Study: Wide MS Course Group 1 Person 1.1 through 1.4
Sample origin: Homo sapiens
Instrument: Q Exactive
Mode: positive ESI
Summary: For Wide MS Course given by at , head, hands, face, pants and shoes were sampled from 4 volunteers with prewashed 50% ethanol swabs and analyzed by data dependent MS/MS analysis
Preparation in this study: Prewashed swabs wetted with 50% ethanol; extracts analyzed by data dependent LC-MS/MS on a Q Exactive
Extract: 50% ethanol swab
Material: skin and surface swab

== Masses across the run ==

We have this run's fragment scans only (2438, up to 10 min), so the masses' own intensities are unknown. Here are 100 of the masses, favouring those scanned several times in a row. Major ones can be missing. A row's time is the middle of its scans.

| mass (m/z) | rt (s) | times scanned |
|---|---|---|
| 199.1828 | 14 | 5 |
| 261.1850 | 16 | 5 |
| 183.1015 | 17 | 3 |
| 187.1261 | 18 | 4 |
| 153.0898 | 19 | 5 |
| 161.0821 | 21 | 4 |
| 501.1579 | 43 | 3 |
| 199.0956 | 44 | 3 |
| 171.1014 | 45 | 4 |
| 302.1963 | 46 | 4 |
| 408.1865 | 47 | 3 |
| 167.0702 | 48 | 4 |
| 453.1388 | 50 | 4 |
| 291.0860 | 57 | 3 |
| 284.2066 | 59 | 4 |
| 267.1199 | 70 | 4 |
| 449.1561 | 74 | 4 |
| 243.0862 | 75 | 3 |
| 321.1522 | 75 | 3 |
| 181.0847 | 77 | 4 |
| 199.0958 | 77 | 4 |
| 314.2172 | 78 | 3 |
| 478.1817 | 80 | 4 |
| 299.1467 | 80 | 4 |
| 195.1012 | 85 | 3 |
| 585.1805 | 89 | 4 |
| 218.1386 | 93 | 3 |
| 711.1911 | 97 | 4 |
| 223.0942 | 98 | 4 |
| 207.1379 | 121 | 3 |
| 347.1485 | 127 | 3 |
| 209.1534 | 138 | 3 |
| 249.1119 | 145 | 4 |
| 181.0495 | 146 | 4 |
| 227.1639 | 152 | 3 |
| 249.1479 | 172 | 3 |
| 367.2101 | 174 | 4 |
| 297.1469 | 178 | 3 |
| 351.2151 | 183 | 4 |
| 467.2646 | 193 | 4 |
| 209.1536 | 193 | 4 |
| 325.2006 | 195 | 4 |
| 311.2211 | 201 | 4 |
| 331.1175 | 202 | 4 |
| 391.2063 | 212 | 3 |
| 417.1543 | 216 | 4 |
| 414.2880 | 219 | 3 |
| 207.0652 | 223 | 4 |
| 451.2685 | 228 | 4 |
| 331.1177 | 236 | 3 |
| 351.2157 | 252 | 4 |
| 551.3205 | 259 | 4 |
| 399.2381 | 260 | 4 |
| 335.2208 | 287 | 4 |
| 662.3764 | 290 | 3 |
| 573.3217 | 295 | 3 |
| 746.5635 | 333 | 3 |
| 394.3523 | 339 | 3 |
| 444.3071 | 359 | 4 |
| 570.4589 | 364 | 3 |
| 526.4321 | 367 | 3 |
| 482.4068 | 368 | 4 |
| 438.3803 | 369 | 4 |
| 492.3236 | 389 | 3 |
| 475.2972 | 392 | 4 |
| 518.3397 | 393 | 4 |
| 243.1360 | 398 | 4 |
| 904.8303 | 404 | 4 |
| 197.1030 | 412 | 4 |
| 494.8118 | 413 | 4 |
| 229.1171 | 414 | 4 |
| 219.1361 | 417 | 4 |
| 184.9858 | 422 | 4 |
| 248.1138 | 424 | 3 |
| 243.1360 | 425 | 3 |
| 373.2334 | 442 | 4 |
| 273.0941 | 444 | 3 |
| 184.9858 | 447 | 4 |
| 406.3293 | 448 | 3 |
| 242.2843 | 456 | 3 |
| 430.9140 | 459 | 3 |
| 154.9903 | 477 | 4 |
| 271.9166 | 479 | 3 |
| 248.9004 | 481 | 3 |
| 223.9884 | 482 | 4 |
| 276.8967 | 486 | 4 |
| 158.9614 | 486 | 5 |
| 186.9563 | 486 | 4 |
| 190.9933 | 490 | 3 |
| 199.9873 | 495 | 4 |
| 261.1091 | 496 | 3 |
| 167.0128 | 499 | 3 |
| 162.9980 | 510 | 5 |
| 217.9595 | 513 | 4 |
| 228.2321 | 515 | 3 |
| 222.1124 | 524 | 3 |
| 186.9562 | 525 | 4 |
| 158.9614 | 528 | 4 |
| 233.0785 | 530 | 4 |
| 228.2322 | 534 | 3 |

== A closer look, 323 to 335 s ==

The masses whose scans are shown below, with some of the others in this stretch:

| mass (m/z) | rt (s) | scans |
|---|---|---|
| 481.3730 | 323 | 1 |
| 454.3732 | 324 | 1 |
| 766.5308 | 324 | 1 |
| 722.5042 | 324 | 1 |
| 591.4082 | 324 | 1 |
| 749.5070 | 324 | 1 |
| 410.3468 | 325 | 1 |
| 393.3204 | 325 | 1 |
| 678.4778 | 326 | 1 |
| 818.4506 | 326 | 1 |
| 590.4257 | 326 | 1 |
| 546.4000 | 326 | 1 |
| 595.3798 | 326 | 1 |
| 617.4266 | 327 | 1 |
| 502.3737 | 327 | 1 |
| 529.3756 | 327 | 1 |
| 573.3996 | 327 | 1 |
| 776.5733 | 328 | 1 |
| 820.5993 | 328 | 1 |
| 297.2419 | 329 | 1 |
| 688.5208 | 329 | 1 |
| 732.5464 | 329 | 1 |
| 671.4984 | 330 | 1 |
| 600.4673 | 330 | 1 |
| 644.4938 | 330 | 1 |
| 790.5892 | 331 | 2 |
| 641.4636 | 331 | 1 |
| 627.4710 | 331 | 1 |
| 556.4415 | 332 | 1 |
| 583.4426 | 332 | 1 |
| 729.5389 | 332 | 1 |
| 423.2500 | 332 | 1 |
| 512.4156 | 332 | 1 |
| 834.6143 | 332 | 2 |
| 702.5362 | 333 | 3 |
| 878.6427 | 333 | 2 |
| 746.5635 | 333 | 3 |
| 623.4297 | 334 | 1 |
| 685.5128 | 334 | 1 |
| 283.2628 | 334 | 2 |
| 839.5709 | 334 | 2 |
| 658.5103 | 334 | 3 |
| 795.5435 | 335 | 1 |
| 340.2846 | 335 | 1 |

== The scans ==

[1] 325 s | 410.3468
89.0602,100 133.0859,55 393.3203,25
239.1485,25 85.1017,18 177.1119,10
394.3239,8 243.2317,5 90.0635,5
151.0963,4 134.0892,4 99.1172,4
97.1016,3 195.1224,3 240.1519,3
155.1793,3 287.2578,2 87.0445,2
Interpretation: Tentatively 2-[2-[2-[2-(2-undecoxyethoxy)ethoxy]ethoxy]ethoxy]ethanol, CCCCCCCCCCCOCCOCCOCCOCCOCCO or a related isomer (C21H44O6, [M+NH4]+). Likely class: Organooxygen compounds.
Annotated peaks: m/z 393.3203 C21H45O6+ (NH3 lost); m/z 239.1485 C10H23O6+ (C11H25N lost); m/z 151.0963 C6H15O4+; m/z 85.1017 C6H13+

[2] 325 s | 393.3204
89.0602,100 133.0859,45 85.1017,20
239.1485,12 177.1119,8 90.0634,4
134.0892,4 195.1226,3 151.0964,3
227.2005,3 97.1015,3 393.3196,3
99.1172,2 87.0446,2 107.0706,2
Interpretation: Appears at about the same time as scan 1, and together they fit one molecule, C21H44O6, as [M+NH4]+ there and [M+H]+ here. Tentatively 2-[2-[2-[2-(2-undecoxyethoxy)ethoxy]ethoxy]ethoxy]ethanol, CCCCCCCCCCCOCCOCCOCCOCCOCCO or a related isomer (C21H44O6, [M+H]+). Likely class: Organooxygen compounds.
Annotated peaks: m/z 393.3196 C21H45O6+ (precursor); m/z 239.1485 C10H23O6+ (C11H22 lost); m/z 85.1017 C6H13+

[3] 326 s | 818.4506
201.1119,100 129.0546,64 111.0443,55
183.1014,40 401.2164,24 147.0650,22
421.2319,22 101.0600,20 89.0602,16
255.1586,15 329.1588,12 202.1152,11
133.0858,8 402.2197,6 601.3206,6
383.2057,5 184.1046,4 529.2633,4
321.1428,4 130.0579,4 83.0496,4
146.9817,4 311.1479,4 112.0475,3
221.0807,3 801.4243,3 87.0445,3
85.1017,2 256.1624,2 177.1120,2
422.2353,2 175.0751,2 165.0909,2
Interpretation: Ion formula probably C40H68NO16+.
Annotated peaks: m/z 601.3206 C30H49O12+; m/z 529.2633 C26H41O11+; m/z 401.2164 C20H33O8+; m/z 383.2057 C20H31O7+; m/z 329.1588 C16H25O7+; m/z 255.1586 C14H23O4+; m/z 201.1119 C10H17O4+; m/z 183.1014 C10H15O3+; m/z 147.0650 C6H11O4+; m/z 133.0858 C6H13O3+; m/z 129.0546 C6H9O3+; m/z 111.0443 C6H7O2+; m/z 101.0600 C5H9O2+; m/z 89.0602 C4H9O2+; m/z 83.0496 C5H7O+

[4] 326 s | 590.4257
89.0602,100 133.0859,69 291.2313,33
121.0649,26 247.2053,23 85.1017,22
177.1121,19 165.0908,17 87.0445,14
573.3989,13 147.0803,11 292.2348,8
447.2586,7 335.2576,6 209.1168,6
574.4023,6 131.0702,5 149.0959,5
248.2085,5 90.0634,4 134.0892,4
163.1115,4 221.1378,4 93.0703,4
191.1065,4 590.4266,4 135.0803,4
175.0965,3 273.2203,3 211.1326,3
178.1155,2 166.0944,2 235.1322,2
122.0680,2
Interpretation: Tentatively CCCCCCCCCc1ccc(OCCOCCOCCOCCOCCOCCOCCOCCO)cc1 or a related isomer (C31H56O9, [M+NH4]+). Likely class: Phenol ethers.
Candidates for C31H56O9 [M+NH4]+, with the chance of each: CCCCCCCCCc1ccc(OCCOCCOCCOCCOCCOCCOCCOCCO)cc1 (0.30); CCCCCCC(C)(C)c1ccc(OCCOCCOCCOCCOCCOCCOCCOCCO)cc1 (0.20); something else (0.50)
Annotated peaks: m/z 590.4266 C31H60NO9+ (precursor); m/z 573.3989 C31H57O9+ (NH3 lost); m/z 447.2586 C22H39O9+ (C9H21N lost); m/z 291.2313 C19H31O2+; m/z 247.2053 C17H27O+; m/z 209.1168 C12H17O3+; m/z 165.0908 C10H13O2+; m/z 149.0959 C10H13O+; m/z 147.0803 C10H11O+; m/z 131.0702 C6H11O3+; m/z 121.0649 C8H9O+; m/z 87.0445 C4H7O2+; m/z 85.1017 C6H13+

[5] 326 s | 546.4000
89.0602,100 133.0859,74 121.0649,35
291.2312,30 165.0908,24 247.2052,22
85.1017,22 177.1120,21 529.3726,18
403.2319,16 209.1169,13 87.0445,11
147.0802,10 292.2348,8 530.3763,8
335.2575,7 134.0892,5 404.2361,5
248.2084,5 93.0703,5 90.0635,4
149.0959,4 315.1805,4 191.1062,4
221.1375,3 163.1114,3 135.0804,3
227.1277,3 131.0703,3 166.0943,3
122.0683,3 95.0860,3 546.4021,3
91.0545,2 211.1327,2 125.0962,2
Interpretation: Tentatively CCCCCCCCCc1ccc(OCCOCCOCCOCCOCCOCCOCCO)cc1 or a related isomer (C29H52O8, [M+NH4]+). Likely class: Benzene and substituted derivatives.
Candidates for C29H52O8 [M+NH4]+, with the chance of each: CCCCCCCCCc1ccc(OCCOCCOCCOCCOCCOCCOCCO)cc1 (0.22); CCCCCCC(C)(C)c1ccc(OCCOCCOCCOCCOCCOCCOCCO)cc1 (0.18); something else (0.60)
Annotated peaks: m/z 546.4021 C29H56NO8+ (precursor); m/z 529.3726 C29H53O8+ (NH3 lost); m/z 403.2319 C20H35O8+ (C9H21N lost); m/z 291.2312 C19H31O2+; m/z 247.2052 C17H27O+; m/z 209.1169 C12H17O3+; m/z 165.0908 C10H13O2+; m/z 149.0959 C10H13O+; m/z 147.0802 C10H11O+; m/z 121.0649 C8H9O+; m/z 93.0703 C7H9+; m/z 87.0445 C4H7O2+; m/z 85.1017 C6H13+

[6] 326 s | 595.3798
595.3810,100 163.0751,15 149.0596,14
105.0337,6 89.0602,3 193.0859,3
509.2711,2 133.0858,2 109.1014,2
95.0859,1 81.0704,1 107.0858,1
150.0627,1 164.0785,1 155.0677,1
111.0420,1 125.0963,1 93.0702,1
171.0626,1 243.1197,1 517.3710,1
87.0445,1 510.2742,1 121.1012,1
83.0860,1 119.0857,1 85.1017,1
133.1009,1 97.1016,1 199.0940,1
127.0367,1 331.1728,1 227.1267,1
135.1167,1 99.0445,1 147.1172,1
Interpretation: Comes out with scan 4, and together they fit one molecule, C31H56O9, as [M+NH4]+ there and [M+Na]+ here. The ion is then C31H56NaO9+.
Candidates for C31H56O9 [M+Na]+, with the chance of each: CCCCCCC(C)(C)c1ccc(OCCOCCOCCOCCOCCOCCOCCOCCO)cc1 (0.20); CCCCCCCCCc1ccc(OCCOCCOCCOCCOCCOCCOCCOCCO)cc1 (0.04); CCC(C)(C)CC(C)(C)c1ccc(OCCOCCOCCOCCOCCOCCOCCOCCO)cc1 (in silico) (0.03); something else (0.73)
Annotated peaks: m/z 595.3810 C31H56NaO9+ (precursor); m/z 509.2711 C25H42NaO9+ (C6H14 lost); m/z 243.1197 C10H20NaO5+; m/z 199.0940 C8H16NaO4+; m/z 193.0859 C11H13O3+; m/z 171.0626 C6H12NaO4+; m/z 163.0751 C10H11O2+; m/z 155.0677 C6H12NaO3+; m/z 149.0596 C9H9O2+; m/z 133.1009 C10H13+; m/z 127.0367 C4H8NaO3+; m/z 121.1012 C9H13+; m/z 119.0857 C9H11+; m/z 111.0420 C4H8NaO2+; m/z 109.1014 C8H13+; m/z 107.0858 C8H11+; m/z 105.0337 C7H5O+; m/z 97.1016 C7H13+; m/z 95.0859 C7H11+; m/z 93.0702 C7H9+; m/z 87.0445 C4H7O2+; m/z 85.1017 C6H13+; m/z 83.0860 C6H11+; m/z 81.0704 C6H9+

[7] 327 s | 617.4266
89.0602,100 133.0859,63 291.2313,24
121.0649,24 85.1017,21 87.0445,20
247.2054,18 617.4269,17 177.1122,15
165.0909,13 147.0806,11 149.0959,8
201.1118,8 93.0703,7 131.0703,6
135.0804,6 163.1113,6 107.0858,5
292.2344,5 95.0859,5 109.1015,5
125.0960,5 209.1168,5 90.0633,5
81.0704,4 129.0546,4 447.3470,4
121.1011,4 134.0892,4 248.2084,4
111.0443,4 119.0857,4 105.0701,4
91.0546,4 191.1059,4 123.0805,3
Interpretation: Likely Nonoxynol-9, CCCCCCCCCc1ccc(OCCOCCOCCOCCOCCOCCOCCOCCOCCO)cc1 (C33H60O10, [M+H]+). Likely class: Phenol ethers.
Candidates for C33H60O10 [M+H]+, with the chance of each: Nonoxynol-9, CCCCCCCCCc1ccc(OCCOCCOCCOCCOCCOCCOCCOCCOCCO)cc1 (0.71); CCC(C)CC(C)(CC)c1ccc(OCCOCCOCCOCCOCCOCCOCCOCCOCCO)cc1 (0.04); something else (0.25)
Annotated peaks: m/z 617.4269 C33H61O10+ (precursor); m/z 291.2313 C19H31O2+; m/z 247.2054 C17H27O+; m/z 209.1168 C12H17O3+; m/z 201.1118 C10H17O4+; m/z 177.1122 C8H17O4+; m/z 165.0909 C10H13O2+; m/z 163.1113 C11H15O+; m/z 149.0959 C10H13O+; m/z 147.0806 C10H11O+; m/z 133.0859 C6H13O3+; m/z 131.0703 C6H11O3+; m/z 129.0546 C6H9O3+; m/z 121.1011 C9H13+; m/z 121.0649 C8H9O+; m/z 111.0443 C6H7O2+; m/z 109.1015 C8H13+; m/z 107.0858 C8H11+; m/z 95.0859 C7H11+; m/z 93.0703 C7H9+; m/z 89.0602 C4H9O2+; m/z 87.0445 C4H7O2+; m/z 85.1017 C6H13+; m/z 81.0704 C6H9+

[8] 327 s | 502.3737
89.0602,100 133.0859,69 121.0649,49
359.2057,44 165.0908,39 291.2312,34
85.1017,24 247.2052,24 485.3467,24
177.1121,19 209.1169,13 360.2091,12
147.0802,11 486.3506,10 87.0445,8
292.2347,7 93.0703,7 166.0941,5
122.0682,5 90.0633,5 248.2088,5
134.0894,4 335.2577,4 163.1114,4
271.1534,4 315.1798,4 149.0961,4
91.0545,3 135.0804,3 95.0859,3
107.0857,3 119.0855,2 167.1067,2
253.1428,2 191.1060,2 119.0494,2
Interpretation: C27H52NO7+; most likely C27H48O7 as [M+NH4]+. No structure assigned. Likely class: Benzene and substituted derivatives.
Candidates for C27H48O7 [M+NH4]+, with the chance of each: CCCCCCC(C)(C)c1ccc(OCCOCCOCCOCCOCCOCCO)cc1 (0.21); CCCCCCCCCc1ccc(OCCOCCOCCOCCOCCOCCO)cc1 (0.14); something else (0.65)
Annotated peaks: m/z 485.3467 C27H49O7+ (NH3 lost); m/z 359.2057 C18H31O7+ (C9H21N lost); m/z 315.1798 C16H27O6+ (C11H25NO lost); m/z 271.1534 C14H23O5+; m/z 247.2052 C17H27O+; m/z 209.1169 C12H17O3+; m/z 165.0908 C10H13O2+; m/z 163.1114 C11H15O+; m/z 149.0961 C10H13O+; m/z 147.0802 C10H11O+; m/z 121.0649 C8H9O+; m/z 93.0703 C7H9+; m/z 87.0445 C4H7O2+; m/z 85.1017 C6H13+

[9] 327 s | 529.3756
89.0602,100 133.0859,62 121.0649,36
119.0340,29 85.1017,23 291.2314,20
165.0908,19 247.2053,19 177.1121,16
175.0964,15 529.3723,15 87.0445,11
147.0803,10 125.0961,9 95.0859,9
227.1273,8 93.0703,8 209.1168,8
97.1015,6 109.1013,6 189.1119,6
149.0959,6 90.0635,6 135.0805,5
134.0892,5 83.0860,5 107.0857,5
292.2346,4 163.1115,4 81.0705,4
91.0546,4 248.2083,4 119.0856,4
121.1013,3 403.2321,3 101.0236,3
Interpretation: Ion formula probably C29H53O8+.
Candidates for C29H52O8 [M+H]+, with the chance of each: CCCCCCCCCc1ccc(OCCOCCOCCOCCOCCOCCOCCO)cc1 (0.43); something else (0.57)
Annotated peaks: m/z 529.3723 C29H53O8+ (precursor); m/z 291.2314 C19H31O2+; m/z 247.2053 C17H27O+; m/z 227.1273 C12H19O4+; m/z 209.1168 C12H17O3+; m/z 189.1119 C9H17O4+; m/z 175.0964 C8H15O4+; m/z 165.0908 C10H13O2+; m/z 163.1115 C11H15O+; m/z 149.0959 C10H13O+; m/z 147.0803 C10H11O+; m/z 121.0649 C8H9O+; m/z 119.0340 C4H7O4+; m/z 109.1013 C8H13+; m/z 107.0857 C8H11+; m/z 97.1015 C7H13+; m/z 95.0859 C7H11+; m/z 93.0703 C7H9+; m/z 87.0445 C4H7O2+; m/z 85.1017 C6H13+; m/z 83.0860 C6H11+; m/z 81.0705 C6H9+

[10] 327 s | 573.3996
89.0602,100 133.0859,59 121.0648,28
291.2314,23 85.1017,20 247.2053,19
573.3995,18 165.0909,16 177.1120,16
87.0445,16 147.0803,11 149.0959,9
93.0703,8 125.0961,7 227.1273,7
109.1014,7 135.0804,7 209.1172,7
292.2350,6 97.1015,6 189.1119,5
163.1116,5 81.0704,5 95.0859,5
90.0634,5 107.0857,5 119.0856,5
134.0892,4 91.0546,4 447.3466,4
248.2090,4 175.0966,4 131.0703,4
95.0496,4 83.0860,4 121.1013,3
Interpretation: Appears at about the same time as scan 4, and together they fit one molecule, C31H56O9, as [M+NH4]+ there and [M+H]+ here. Tentatively CCCCCCCCCc1ccc(OCCOCCOCCOCCOCCOCCOCCOCCO)cc1 or a related isomer (C31H56O9, [M+H]+). Likely class: Phenol ethers.
Candidates for C31H56O9 [M+H]+, with the chance of each: CCCCCCCCCc1ccc(OCCOCCOCCOCCOCCOCCOCCOCCO)cc1 (0.25); CCCCCCC(C)(C)c1ccc(OCCOCCOCCOCCOCCOCCOCCOCCO)cc1 (0.06); CCC(C)CCC(CC)c1ccc(OCCOCCOCCOCCOCCOCCOCCOCCO)cc1 (0.03); something else (0.66)
Annotated peaks: m/z 573.3995 C31H57O9+ (precursor); m/z 447.3466 C28H47O4+; m/z 291.2314 C19H31O2+; m/z 247.2053 C17H27O+; m/z 227.1273 C12H19O4+; m/z 209.1172 C12H17O3+; m/z 189.1119 C9H17O4+; m/z 165.0909 C10H13O2+; m/z 163.1116 C11H15O+; m/z 149.0959 C10H13O+; m/z 147.0803 C10H11O+; m/z 121.0648 C8H9O+; m/z 119.0856 C9H11+; m/z 109.1014 C8H13+; m/z 107.0857 C8H11+; m/z 97.1015 C7H13+; m/z 95.0859 C7H11+; m/z 93.0703 C7H9+; m/z 91.0546 C7H7+; m/z 87.0445 C4H7O2+; m/z 85.1017 C6H13+; m/z 81.0704 C6H9+

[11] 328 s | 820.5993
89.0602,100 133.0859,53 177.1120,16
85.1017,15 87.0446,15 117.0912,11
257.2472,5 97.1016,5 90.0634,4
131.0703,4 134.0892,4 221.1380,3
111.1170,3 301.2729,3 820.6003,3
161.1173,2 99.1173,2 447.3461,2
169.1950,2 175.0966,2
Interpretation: C40H86NO15+; most likely C40H82O15 as [M+NH4]+. No structure assigned.
Annotated peaks: m/z 820.6003 C40H86NO15+ (precursor); m/z 257.2472 C16H33O2+; m/z 177.1120 C8H17O4+; m/z 133.0859 C6H13O3+; m/z 131.0703 C6H11O3+; m/z 117.0912 C6H13O2+; m/z 97.1016 C7H13+; m/z 89.0602 C4H9O2+; m/z 87.0446 C4H7O2+; m/z 85.1017 C6H13+

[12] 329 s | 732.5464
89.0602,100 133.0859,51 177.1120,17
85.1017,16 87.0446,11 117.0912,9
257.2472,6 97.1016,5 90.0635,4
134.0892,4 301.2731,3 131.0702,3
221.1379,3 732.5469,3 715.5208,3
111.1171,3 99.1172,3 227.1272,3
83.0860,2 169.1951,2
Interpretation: Tentatively CCCCCCCCCCCCOCCOCCOCCOCCOCCOCCOCCOCCOCCOCCOCCOCCO or a related isomer (C36H74O13, [M+NH4]+).
Annotated peaks: m/z 732.5469 C36H78NO13+ (precursor); m/z 257.2472 C16H33O2+; m/z 177.1120 C8H17O4+; m/z 133.0859 C6H13O3+; m/z 117.0912 C6H13O2+; m/z 97.1016 C7H13+; m/z 89.0602 C4H9O2+; m/z 87.0446 C4H7O2+; m/z 85.1017 C6H13+

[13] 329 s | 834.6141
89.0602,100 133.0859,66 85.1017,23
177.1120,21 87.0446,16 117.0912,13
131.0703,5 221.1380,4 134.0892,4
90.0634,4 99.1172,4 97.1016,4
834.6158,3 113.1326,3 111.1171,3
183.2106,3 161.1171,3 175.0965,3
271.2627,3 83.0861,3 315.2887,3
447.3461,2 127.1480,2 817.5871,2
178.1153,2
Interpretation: Tentatively CCCCCCCCCCCCCOCCOCCOCCOCCOCCOCCOCCOCCOCCOCCOCCOCCOCCOCCO or a related isomer (C41H84O15, [M+NH4]+). Likely class: Organooxygen compounds.
Candidates for C41H84O15 [M+NH4]+, with the chance of each: CCCCCCCCCCCCCOCCOCCOCCOCCOCCOCCOCCOCCOCCOCCOCCOCCOCCOCCO (0.37); CC(C)CCCCCCCCCCOCCOCCOCCOCCOCCOCCOCCOCCOCCOCCOCCOCCOCCOCCO (0.05); something else (0.58)
Annotated peaks: m/z 834.6158 C41H88NO15+ (precursor); m/z 221.1380 C10H21O5+; m/z 177.1120 C8H17O4+; m/z 133.0859 C6H13O3+; m/z 131.0703 C6H11O3+; m/z 117.0912 C6H13O2+; m/z 89.0602 C4H9O2+; m/z 87.0446 C4H7O2+; m/z 85.1017 C6H13+

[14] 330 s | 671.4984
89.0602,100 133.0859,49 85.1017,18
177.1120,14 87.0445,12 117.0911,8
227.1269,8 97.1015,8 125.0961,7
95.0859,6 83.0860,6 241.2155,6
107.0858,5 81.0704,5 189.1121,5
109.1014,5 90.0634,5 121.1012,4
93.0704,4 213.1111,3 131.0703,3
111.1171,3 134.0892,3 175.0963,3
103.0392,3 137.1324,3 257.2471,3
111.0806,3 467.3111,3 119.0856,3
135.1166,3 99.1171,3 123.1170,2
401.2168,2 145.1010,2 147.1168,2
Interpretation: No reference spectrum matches. No formula scored well. Fragments with one fitting formula: 117.0911 C6H13O2+, 109.1014 C8H13+, 107.0858 C8H11+, 97.1015 C7H13+, 95.0859 C7H11+, 89.0602 C4H9O2+, 87.0445 C4H7O2+, 85.1017 C6H13+, 83.0860 C6H11+, 81.0704 C6H9+. Commonly read as 89.0602 (polyethylene glycol unit), though other structures fit.

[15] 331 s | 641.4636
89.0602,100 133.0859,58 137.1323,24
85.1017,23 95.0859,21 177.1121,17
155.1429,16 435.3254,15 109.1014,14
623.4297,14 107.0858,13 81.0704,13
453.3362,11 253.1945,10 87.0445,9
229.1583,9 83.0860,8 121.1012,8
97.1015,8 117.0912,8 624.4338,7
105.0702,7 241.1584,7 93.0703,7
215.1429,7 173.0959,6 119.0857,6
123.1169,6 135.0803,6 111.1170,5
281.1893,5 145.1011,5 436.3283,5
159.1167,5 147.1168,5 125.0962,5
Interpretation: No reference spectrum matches. No formula scored well. Fragments with one fitting formula: 145.1011 C11H13+, 137.1323 C10H17+, 123.1169 C9H15+, 121.1012 C9H13+, 119.0857 C9H11+, 117.0912 C6H13O2+, 111.1170 C8H15+, 109.1014 C8H13+, 107.0858 C8H11+, 105.0702 C8H9+, 97.1015 C7H13+, 95.0859 C7H11+, 93.0703 C7H9+, 89.0602 C4H9O2+, 87.0445 C4H7O2+, 85.1017 C6H13+, 83.0860 C6H11+, 81.0704 C6H9+. Commonly read as 89.0602 (polyethylene glycol unit), though other structures fit.

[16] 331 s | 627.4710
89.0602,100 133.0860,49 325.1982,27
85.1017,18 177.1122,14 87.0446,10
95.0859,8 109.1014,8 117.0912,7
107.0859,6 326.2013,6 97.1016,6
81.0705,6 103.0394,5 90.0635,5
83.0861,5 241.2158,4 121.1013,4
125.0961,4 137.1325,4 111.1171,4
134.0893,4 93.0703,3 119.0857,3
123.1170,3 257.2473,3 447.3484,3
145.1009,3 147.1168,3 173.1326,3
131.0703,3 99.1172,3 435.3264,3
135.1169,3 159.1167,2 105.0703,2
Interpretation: Ion formula probably C32H67O11+. This ion alone may not settle the call.
Annotated peaks: m/z 241.2158 C15H29O2+; m/z 177.1122 C8H17O4+; m/z 133.0860 C6H13O3+; m/z 121.1013 C9H13+; m/z 117.0912 C6H13O2+; m/z 109.1014 C8H13+; m/z 107.0859 C8H11+; m/z 103.0394 C4H7O3+; m/z 97.1016 C7H13+; m/z 95.0859 C7H11+; m/z 89.0602 C4H9O2+; m/z 87.0446 C4H7O2+; m/z 85.1017 C6H13+; m/z 83.0861 C6H11+; m/z 81.0705 C6H9+

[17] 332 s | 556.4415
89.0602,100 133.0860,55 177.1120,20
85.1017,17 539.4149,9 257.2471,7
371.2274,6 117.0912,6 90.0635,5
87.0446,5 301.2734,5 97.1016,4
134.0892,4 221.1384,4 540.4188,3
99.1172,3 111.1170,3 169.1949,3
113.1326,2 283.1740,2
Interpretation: Tentatively Octaethylene glycol monododecyl ether, CCCCCCCCCCCCOCCOCCOCCOCCOCCOCCOCCOCCO or a related isomer (C28H58O9, [M+NH4]+). Likely class: Organooxygen compounds.
Annotated peaks: m/z 539.4149 C28H59O9+ (NH3 lost); m/z 371.2274 C16H35O9+ (C12H27N lost); m/z 301.2734 C18H37O3+; m/z 257.2471 C16H33O2+; m/z 177.1120 C8H17O4+; m/z 133.0860 C6H13O3+; m/z 117.0912 C6H13O2+; m/z 97.1016 C7H13+; m/z 89.0602 C4H9O2+; m/z 87.0446 C4H7O2+; m/z 85.1017 C6H13+

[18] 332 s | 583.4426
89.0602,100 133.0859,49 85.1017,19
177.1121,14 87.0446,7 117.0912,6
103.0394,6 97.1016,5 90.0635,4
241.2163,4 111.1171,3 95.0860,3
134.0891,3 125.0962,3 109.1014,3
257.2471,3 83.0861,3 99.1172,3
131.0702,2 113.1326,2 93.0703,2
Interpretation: [M+H]+ of C30H62O10; probably Polidocanol, CCCCCCCCCCCCOCCOCCOCCOCCOCCOCCOCCOCCOCCO or a near isomer. Likely class: Organooxygen compounds.
Annotated peaks: m/z 177.1121 C8H17O4+; m/z 133.0859 C6H13O3+; m/z 117.0912 C6H13O2+; m/z 103.0394 C4H7O3+; m/z 97.1016 C7H13+; m/z 89.0602 C4H9O2+; m/z 87.0446 C4H7O2+; m/z 85.1017 C6H13+

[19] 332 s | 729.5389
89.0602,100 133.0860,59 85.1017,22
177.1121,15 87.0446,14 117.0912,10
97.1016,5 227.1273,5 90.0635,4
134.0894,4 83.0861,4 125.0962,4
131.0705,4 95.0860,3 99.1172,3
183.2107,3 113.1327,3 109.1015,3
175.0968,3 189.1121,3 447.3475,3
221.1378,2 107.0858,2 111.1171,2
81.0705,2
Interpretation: Ion formula probably C37H77O13+. This ion alone may not settle the call.
Annotated peaks: m/z 227.1273 C12H19O4+; m/z 177.1121 C8H17O4+; m/z 133.0860 C6H13O3+; m/z 117.0912 C6H13O2+; m/z 97.1016 C7H13+; m/z 89.0602 C4H9O2+; m/z 87.0446 C4H7O2+; m/z 85.1017 C6H13+; m/z 83.0861 C6H11+

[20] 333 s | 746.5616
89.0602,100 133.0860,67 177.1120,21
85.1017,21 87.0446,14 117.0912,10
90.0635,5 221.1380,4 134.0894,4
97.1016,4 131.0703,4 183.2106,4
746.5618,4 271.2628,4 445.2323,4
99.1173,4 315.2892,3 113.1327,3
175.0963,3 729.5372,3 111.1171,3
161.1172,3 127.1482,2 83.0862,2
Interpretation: Tentatively CCCCCCCCCCCCCOCCOCCOCCOCCOCCOCCOCCOCCOCCOCCOCCOCCO or a related isomer (C37H76O13, [M+NH4]+).
Candidates for C37H76O13 [M+NH4]+, with the chance of each: CCCCCCCCCCCCCOCCOCCOCCOCCOCCOCCOCCOCCOCCOCCOCCOCCO (0.37); CC(C)CCCCCCCCCCOCCOCCOCCOCCOCCOCCOCCOCCOCCOCCOCCOCCO (0.04); something else (0.59)
Annotated peaks: m/z 746.5618 C37H80NO13+ (precursor); m/z 221.1380 C10H21O5+; m/z 177.1120 C8H17O4+; m/z 133.0860 C6H13O3+; m/z 117.0912 C6H13O2+; m/z 97.1016 C7H13+; m/z 89.0602 C4H9O2+; m/z 87.0446 C4H7O2+; m/z 85.1017 C6H13+

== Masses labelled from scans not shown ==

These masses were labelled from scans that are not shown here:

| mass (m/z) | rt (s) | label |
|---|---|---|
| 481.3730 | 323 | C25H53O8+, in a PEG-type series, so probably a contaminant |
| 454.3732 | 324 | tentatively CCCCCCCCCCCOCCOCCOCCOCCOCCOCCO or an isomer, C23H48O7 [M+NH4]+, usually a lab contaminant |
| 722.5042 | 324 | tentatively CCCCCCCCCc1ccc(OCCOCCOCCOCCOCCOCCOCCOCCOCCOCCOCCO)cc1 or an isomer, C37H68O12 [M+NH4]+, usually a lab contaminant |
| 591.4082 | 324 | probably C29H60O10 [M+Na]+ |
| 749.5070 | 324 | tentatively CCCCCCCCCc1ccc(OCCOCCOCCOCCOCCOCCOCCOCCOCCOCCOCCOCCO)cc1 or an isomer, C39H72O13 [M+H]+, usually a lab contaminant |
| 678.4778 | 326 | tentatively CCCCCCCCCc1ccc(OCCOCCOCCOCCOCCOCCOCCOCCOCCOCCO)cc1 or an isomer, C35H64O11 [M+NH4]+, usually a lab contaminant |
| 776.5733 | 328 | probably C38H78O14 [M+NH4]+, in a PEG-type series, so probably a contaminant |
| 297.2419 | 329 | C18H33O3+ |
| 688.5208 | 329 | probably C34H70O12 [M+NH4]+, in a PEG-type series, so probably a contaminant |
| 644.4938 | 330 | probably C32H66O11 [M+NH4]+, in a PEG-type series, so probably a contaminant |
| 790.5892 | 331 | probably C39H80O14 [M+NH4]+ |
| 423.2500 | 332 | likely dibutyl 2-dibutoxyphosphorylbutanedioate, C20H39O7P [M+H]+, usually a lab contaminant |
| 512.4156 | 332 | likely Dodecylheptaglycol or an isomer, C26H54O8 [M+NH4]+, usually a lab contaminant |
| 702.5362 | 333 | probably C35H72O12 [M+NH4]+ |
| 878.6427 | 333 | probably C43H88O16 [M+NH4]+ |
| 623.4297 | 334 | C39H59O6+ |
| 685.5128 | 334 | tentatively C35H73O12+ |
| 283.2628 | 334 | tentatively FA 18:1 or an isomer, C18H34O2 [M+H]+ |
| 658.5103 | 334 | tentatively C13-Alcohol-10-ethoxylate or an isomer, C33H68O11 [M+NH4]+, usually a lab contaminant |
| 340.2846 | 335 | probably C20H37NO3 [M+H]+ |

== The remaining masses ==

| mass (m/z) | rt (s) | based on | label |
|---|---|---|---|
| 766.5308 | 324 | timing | probably [M+NH4]+ of the molecule that gives 749.5070 (C39H72O13), usually a lab contaminant |
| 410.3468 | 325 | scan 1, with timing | probably [M+NH4]+ of the molecule that gives 393.3204 (C21H44O6), usually a lab contaminant |
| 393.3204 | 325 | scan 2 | tentatively 2-[2-[2-[2-(2-undecoxyethoxy)ethoxy]ethoxy]ethoxy]ethanol or an isomer, C21H44O6 [M+H]+, usually a lab contaminant |
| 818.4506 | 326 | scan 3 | tentatively C40H68NO16+ |
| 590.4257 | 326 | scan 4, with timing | probably [M+NH4]+ of the molecule that gives 573.3996 (tentatively CCCCCCCCCc1ccc(OCCOCCOCCOCCOCCOCCOCCOCCO)cc1 or an isomer), usually a lab contaminant |
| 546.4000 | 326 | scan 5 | tentatively CCCCCCCCCc1ccc(OCCOCCOCCOCCOCCOCCOCCO)cc1 or an isomer, C29H52O8 [M+NH4]+, usually a lab contaminant |
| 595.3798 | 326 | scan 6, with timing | probably [M+Na]+ of the molecule that gives 573.3996 (tentatively CCCCCCCCCc1ccc(OCCOCCOCCOCCOCCOCCOCCOCCO)cc1 or an isomer), usually a lab contaminant |
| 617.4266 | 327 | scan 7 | likely Nonoxynol-9, C33H60O10 [M+H]+, usually a lab contaminant |
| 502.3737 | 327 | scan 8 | probably C27H48O7 [M+NH4]+ |
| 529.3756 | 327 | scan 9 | tentatively C29H53O8+ |
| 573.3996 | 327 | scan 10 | tentatively CCCCCCCCCc1ccc(OCCOCCOCCOCCOCCOCCOCCOCCO)cc1 or an isomer, C31H56O9 [M+H]+, usually a lab contaminant |
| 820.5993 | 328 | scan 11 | probably C40H82O15 [M+NH4]+, in a PEG-type series, so probably a contaminant |
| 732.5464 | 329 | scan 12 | tentatively CCCCCCCCCCCCOCCOCCOCCOCCOCCOCCOCCOCCOCCOCCOCCOCCO or an isomer, C36H74O13 [M+NH4]+, usually a lab contaminant |
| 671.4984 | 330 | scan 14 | unknown |
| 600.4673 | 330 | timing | probably [M+NH4]+ of the molecule that gives 583.4426 (likely Polidocanol or an isomer), usually a lab contaminant |
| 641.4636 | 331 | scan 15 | unknown |
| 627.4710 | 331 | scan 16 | tentatively C32H67O11+ |
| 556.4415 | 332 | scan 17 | tentatively Octaethylene glycol monododecyl ether or an isomer, C28H58O9 [M+NH4]+, usually a lab contaminant |
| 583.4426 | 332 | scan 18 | likely Polidocanol or an isomer, C30H62O10 [M+H]+, usually a lab contaminant |
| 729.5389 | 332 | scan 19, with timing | probably [M+H]+ of the molecule that gives 746.5635 (C37H76O13), usually a lab contaminant |
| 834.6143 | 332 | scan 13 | tentatively CCCCCCCCCCCCCOCCOCCOCCOCCOCCOCCOCCOCCOCCOCCOCCOCCOCCOCCO or an isomer, C41H84O15 [M+NH4]+, usually a lab contaminant |
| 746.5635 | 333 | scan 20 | tentatively CCCCCCCCCCCCCOCCOCCOCCOCCOCCOCCOCCOCCOCCOCCOCCOCCO or an isomer, C37H76O13 [M+NH4]+, usually a lab contaminant |
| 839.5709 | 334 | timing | probably [M+Na]+ of the molecule that gives 834.6143 (C41H84O15), usually a lab contaminant |
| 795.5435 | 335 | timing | probably [M+Na]+ of the molecule that gives 790.5892 (C39H80O14) |

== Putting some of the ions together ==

- At 324 s, 2 masses probably come from one molecule, tentatively CCCCCCCCCc1ccc(OCCOCCOCCOCCOCCOCCOCCOCCOCCOCCOCCOCCO)cc1 or an isomer (C39H72O13), usually a lab contaminant: 749.5070 [M+H]+ and 766.5308 [M+NH4]+.
- At 325 s, 2 masses probably come from one molecule, tentatively 2-[2-[2-[2-(2-undecoxyethoxy)ethoxy]ethoxy]ethoxy]ethanol or an isomer (C21H44O6), usually a lab contaminant: 393.3204 [M+H]+ and 410.3468 [M+NH4]+.
- At 327 s, 3 masses probably come from one molecule, tentatively CCCCCCCCCc1ccc(OCCOCCOCCOCCOCCOCCOCCOCCO)cc1 or an isomer (C31H56O9), usually a lab contaminant: 573.3996 [M+H]+, 595.3798 [M+Na]+ and 590.4257 [M+NH4]+.
- At 331 s, 2 masses probably come from one molecule, C39H80O14: 790.5892 [M+NH4]+ and 795.5435 [M+Na]+.
- At 332 s, 2 masses probably come from one molecule, likely Polidocanol or an isomer (C30H62O10), usually a lab contaminant: 583.4426 [M+H]+ and 600.4673 [M+NH4]+.
- At 332 s, 2 masses probably come from one molecule, tentatively CCCCCCCCCCCCCOCCOCCOCCOCCOCCOCCOCCOCCOCCOCCOCCOCCOCCOCCO or an isomer (C41H84O15), usually a lab contaminant: 834.6143 [M+NH4]+ and 839.5709 [M+Na]+.
- At 333 s, 2 masses probably come from one molecule, tentatively CCCCCCCCCCCCCOCCOCCOCCOCCOCCOCCOCCOCCOCCOCCOCCOCCO or an isomer (C37H76O13), usually a lab contaminant: 746.5635 [M+NH4]+ and 729.5389 [M+H]+.